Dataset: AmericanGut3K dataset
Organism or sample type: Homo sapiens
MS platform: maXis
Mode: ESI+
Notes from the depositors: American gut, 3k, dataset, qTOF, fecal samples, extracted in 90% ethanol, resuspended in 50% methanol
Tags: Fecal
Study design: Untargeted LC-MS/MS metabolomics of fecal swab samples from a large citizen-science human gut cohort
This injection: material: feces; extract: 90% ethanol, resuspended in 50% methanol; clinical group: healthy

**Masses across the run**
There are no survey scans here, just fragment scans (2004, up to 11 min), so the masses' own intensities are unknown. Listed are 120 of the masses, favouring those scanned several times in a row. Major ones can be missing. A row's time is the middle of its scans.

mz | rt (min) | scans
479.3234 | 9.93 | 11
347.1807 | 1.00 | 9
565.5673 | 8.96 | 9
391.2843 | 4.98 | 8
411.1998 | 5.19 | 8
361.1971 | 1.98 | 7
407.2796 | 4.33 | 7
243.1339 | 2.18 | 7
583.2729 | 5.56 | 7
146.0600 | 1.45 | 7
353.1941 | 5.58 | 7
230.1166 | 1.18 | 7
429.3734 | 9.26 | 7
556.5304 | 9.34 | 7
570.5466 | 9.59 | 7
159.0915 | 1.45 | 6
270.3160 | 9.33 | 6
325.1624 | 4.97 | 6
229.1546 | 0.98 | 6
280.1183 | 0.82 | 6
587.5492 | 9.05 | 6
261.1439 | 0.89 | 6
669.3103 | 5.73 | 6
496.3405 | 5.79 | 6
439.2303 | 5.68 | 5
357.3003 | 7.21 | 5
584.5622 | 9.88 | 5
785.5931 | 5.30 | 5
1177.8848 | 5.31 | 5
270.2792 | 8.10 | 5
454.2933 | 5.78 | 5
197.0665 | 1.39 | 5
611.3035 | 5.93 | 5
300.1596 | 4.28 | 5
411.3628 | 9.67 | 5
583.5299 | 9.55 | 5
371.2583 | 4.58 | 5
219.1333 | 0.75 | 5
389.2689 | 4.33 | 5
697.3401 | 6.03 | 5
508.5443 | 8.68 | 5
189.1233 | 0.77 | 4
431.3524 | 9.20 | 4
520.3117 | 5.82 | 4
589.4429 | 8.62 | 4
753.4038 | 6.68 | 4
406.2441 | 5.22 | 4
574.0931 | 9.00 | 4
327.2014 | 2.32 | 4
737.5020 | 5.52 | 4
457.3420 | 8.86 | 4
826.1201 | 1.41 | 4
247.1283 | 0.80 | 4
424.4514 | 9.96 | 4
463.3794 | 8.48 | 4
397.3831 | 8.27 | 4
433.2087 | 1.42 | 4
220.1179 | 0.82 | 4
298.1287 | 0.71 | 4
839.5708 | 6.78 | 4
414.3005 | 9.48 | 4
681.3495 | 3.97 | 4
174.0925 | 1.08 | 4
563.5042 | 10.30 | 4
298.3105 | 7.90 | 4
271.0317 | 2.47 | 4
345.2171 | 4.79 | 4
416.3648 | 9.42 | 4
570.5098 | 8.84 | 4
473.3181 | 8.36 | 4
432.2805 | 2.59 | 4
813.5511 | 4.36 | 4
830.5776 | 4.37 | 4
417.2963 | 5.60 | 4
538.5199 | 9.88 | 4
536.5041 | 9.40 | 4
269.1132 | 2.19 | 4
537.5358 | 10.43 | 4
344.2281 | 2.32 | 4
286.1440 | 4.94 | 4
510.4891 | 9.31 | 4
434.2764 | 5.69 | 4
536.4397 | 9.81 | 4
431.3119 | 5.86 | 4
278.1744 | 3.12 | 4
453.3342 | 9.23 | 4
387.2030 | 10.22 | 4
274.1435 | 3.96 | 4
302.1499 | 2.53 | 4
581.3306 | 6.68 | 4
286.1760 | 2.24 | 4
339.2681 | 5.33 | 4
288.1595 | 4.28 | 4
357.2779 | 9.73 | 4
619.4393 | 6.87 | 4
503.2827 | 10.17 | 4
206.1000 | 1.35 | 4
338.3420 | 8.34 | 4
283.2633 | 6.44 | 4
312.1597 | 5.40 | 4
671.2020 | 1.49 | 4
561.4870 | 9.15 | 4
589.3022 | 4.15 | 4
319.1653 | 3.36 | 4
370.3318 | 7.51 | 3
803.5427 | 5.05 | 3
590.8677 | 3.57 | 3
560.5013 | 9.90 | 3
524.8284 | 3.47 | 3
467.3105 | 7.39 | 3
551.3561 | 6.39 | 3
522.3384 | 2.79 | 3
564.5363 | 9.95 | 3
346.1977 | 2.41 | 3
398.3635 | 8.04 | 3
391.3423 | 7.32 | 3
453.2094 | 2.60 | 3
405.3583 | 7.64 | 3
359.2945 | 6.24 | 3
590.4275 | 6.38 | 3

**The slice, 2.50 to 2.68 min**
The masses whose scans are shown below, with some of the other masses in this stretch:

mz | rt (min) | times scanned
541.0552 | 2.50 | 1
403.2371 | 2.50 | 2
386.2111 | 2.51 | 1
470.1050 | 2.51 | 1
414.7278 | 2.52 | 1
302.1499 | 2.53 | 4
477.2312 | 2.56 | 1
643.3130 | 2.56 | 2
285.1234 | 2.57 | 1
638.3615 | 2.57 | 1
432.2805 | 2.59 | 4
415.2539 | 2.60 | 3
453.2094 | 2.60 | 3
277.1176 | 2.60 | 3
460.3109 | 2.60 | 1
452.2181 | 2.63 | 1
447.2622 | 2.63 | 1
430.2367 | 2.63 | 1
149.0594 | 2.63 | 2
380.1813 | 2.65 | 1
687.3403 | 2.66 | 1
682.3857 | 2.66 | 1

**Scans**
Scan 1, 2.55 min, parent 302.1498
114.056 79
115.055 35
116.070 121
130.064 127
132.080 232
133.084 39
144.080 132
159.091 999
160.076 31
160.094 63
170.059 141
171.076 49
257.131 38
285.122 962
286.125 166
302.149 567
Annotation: [M+H]+ of C16H19N3O3. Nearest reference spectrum trp-pro, NC(Cc1c[nH]c2ccccc12)C(=O)N1CCCC1C(=O)O; the fit is partial, so an isomer is as likely. (Organic acids and derivatives > Carboxylic acids and derivatives).
Peak assignments: 302.149: precursor; 285.122: C16H17N2O3+; 170.059: C11H8NO+; 159.091: C10H11N2+; 144.080: C10H10N+; 132.080: C9H10N+

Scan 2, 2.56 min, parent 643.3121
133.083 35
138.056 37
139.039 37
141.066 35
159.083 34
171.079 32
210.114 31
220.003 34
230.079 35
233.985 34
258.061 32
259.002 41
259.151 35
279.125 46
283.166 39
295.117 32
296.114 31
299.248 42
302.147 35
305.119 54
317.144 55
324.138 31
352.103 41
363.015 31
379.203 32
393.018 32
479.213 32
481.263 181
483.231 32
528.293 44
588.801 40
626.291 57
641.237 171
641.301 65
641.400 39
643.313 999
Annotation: Tentative composition C26H52NaO16+. This scan alone may not settle the call.

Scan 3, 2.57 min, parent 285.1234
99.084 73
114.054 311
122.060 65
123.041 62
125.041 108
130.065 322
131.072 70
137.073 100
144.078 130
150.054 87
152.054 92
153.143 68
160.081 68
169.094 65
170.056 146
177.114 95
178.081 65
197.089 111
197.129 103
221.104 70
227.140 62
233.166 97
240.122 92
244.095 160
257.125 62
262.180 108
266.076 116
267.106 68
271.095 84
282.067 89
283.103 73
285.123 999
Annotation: Appears at about the same time as scan 1, and together they fit one molecule, C16H19N3O3, as [M+H]+ there and [M+H-NH3]+ here. That would make the ion C16H17N2O3+.

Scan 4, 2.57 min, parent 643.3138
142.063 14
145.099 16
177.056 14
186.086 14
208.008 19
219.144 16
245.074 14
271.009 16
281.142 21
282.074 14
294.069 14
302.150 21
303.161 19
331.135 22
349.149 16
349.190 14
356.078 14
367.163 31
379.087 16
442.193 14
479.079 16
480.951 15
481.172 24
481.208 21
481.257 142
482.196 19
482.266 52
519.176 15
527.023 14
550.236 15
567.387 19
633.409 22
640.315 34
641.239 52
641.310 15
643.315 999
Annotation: Tentative composition C26H52NaO16+. This scan alone may not settle the call.

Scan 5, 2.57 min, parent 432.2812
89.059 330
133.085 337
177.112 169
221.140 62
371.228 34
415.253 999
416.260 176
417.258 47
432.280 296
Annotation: Likely Nonaethylene glycol, OCCOCCOCCOCCOCCOCCOCCOCCOCCO (C18H38O10, [M+NH4]+). Confidence 0.87. Likely class: Organooxygen compounds.
Chance of each structure for C18H38O10 [M+NH4]+: Nonaethylene glycol, OCCOCCOCCOCCOCCOCCOCCOCCOCCO 87%; none of these 13%
Peak assignments: 432.280: precursor; 415.253: C18H39O10+; 177.112: C8H17O4+ (*CCOCCOCCOCCO); 133.085: C6H13O3+ (*CCOCCOCCO); 89.059: C4H9O2+ (*CCOCCO)

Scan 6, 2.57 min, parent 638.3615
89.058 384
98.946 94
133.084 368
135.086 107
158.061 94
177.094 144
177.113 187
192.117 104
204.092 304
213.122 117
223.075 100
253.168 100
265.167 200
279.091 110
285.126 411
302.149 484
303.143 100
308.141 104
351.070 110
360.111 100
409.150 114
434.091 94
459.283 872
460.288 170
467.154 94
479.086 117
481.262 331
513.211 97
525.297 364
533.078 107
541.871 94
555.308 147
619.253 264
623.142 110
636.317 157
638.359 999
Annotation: Tentative composition C26H56NO16+. This scan alone may not settle the call.

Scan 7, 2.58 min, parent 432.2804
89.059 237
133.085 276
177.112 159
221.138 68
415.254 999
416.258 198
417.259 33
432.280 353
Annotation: Likely Nonaethylene glycol, OCCOCCOCCOCCOCCOCCOCCOCCOCCO (C18H38O10, [M+NH4]+). Confidence 0.87.
Chance of each structure for C18H38O10 [M+NH4]+: Nonaethylene glycol, OCCOCCOCCOCCOCCOCCOCCOCCOCCO 87%; none of these 13%
Peak assignments: 432.280: precursor; 415.254: C18H39O10+; 221.138: C10H21O5+ (*CCOCCOCCOCCOCCO); 177.112: C8H17O4+ (*CCOCCOCCOCCO); 133.085: C6H13O3+ (*CCOCCOCCO); 89.059: C4H9O2+ (*CCOCCO)

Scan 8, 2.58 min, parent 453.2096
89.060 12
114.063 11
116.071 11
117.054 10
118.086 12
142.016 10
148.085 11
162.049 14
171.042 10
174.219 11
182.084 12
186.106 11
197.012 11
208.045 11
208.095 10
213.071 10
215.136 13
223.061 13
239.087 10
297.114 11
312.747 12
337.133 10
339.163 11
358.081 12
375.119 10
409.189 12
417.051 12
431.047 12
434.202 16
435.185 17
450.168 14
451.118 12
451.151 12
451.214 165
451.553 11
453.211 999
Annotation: Comes out with scan 5, and the two masses fit one molecule, C18H38O10, as [M+NH4]+ there and [M+K]+ here. Without that clue: Small ions: 118.086 C5H12NO2+, 117.054 C5H9O3+, 89.060 C4H9O2+. No formula scored well. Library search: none.

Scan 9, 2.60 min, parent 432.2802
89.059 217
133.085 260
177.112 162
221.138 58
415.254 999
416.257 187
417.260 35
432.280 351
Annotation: Likely Nonaethylene glycol, OCCOCCOCCOCCOCCOCCOCCOCCOCCO (C18H38O10, [M+NH4]+). Confidence 0.87. Likely class: Organooxygen compounds.
Chance of each structure for C18H38O10 [M+NH4]+: Nonaethylene glycol, OCCOCCOCCOCCOCCOCCOCCOCCOCCO 87%; none of these 13%
Peak assignments: 432.280: precursor; 415.254: C18H39O10+; 221.138: C10H21O5+ (*CCOCCOCCOCCOCCO); 177.112: C8H17O4+ (*CCOCCOCCOCCO); 133.085: C6H13O3+ (*CCOCCOCCO); 89.059: C4H9O2+ (*CCOCCO)

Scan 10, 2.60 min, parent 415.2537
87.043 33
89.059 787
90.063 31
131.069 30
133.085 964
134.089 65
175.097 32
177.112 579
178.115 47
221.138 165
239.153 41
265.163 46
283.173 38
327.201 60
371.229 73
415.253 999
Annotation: Elutes with scan 5, and the two masses fit one molecule, C18H38O10, as [M+NH4]+ there and [M+H]+ here. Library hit: Nonaethylene glycol; C18H38O10; [M+H]+; C(CO)OCCOCCOCCOCCOCCOCCOCCOCCO. Belongs to Organic oxygen compounds / Organooxygen compounds.
Peak assignments: 415.253: precursor; 327.201: C14H31O8+ (*OCCOCCOCCOCCOCCOCCOCCO); 265.163: C12H25O6+ (*CCOCCOCCOCCOCCOCCO); 221.138: C10H21O5+ (*CCOCCOCCOCCOCCO); 177.112: C8H17O4+ (*CCOCCOCCOCCO); 175.097: C8H15O4+; 133.085: C6H13O3+ (*CCOCCOCCO); 131.069: C6H11O3+; 89.059: C4H9O2+ (*CCOCCO); 87.043: C4H7O2+

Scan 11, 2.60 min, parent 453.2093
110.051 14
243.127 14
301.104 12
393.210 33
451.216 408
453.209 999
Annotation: Appears at about the same time as scan 5, and the two masses fit one molecule, C18H38O10, as [M+NH4]+ there and [M+K]+ here. That would make the ion C18H38KO10+.

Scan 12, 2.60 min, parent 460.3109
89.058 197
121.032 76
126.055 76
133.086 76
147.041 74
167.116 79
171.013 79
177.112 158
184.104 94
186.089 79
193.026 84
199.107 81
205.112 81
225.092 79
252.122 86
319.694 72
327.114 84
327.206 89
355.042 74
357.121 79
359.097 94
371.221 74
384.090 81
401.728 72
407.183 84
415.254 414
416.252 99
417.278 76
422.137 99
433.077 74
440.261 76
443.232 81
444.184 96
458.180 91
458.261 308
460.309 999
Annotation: Tentative composition C20H46NO10+. This scan alone may not settle the call.

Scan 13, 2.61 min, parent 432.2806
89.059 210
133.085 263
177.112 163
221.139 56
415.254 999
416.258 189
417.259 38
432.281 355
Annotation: Ion formula C18H42NO10+; adduct and structure open.

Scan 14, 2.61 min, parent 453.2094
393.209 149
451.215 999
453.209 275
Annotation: Appears at about the same time as scan 5, and together they fit one molecule, C18H38O10, as [M+NH4]+ there and [M+K]+ here. That would make the ion C18H38KO10+.

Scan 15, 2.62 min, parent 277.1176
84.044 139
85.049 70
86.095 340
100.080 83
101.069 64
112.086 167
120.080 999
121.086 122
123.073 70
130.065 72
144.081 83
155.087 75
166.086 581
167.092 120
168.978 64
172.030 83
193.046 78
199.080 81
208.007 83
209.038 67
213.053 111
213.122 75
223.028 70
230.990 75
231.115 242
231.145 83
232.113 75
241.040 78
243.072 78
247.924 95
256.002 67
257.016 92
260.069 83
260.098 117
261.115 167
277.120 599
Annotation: Small ions: 167.092 C7H11N4O+, 144.081 C10H10N+, 112.086 C5H10N3+, 84.044 C4H6NO+. No formula scored well. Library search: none.

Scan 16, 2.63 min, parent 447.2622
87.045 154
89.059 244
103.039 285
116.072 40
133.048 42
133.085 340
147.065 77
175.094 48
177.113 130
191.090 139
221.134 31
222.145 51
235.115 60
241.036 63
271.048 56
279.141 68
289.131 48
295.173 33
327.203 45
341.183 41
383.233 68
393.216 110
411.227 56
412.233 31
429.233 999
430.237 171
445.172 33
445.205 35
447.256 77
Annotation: Small ions: 133.085 C6H13O3+, 103.039 C4H7O3+, 89.059 C4H9O2+. Possible markers: 133.085 (polyethylene glycol unit), 89.059 (polyethylene glycol unit). No formula scored well. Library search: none.

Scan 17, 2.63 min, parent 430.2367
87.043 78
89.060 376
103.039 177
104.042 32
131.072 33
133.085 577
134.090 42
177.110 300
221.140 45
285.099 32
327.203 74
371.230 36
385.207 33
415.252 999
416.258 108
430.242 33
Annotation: Small ions: 133.085 C6H13O3+, 103.039 C4H7O3+, 89.060 C4H9O2+. Possible markers: 133.085 (polyethylene glycol unit), 89.060 (polyethylene glycol unit). No formula scored well. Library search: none.

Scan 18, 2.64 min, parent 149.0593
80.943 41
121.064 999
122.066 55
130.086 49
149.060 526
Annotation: C9H9O2+; most likely C9H8O2 as [M+H]+. No structure assigned. Confidence 0.71.
Peak assignments: 149.060: precursor; 121.064: C8H9O+

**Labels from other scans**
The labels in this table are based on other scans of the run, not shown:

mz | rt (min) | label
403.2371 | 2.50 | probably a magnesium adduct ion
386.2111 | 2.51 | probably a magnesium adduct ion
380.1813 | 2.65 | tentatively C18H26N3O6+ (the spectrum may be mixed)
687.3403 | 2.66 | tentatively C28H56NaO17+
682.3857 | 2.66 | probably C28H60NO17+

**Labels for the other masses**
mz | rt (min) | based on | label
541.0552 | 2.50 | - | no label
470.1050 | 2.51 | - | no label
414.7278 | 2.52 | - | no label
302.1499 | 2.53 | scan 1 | tentatively trp-pro or an isomer, C16H19N3O3 [M+H]+
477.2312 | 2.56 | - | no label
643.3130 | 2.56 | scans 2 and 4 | tentatively C26H52NaO16+
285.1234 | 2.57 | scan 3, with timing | probably [M+H-NH3]+ of the molecule that gives 302.1499 (tentatively trp-pro or an isomer)
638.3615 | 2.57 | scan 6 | tentatively C26H56NO16+
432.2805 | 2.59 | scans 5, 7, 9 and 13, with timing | probably [M+NH4]+ of the molecule that gives 415.2539 (putatively Nonaethylene glycol), usually a lab contaminant
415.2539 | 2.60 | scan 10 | putatively Nonaethylene glycol, C18H38O10 [M+H]+, usually a lab contaminant
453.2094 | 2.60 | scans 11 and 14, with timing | probably [M+K]+ of the molecule that gives 415.2539 (putatively Nonaethylene glycol), usually a lab contaminant
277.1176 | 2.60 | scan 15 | no label
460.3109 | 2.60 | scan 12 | tentatively C20H46NO10+
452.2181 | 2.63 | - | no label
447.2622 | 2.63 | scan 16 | no label
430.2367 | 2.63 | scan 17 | no label
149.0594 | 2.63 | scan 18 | probably C9H8O2 [M+H]+

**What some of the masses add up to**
- At 2.53 min, 2 masses probably come from one molecule, tentatively trp-pro or an isomer (C16H19N3O3): 302.1499 [M+H]+ and 285.1234 [M+H-NH3]+.
- At 2.60 min, 3 masses probably come from one molecule, putatively Nonaethylene glycol (C18H38O10), usually a lab contaminant: 415.2539 [M+H]+, 432.2805 [M+NH4]+ and 453.2094 [M+K]+.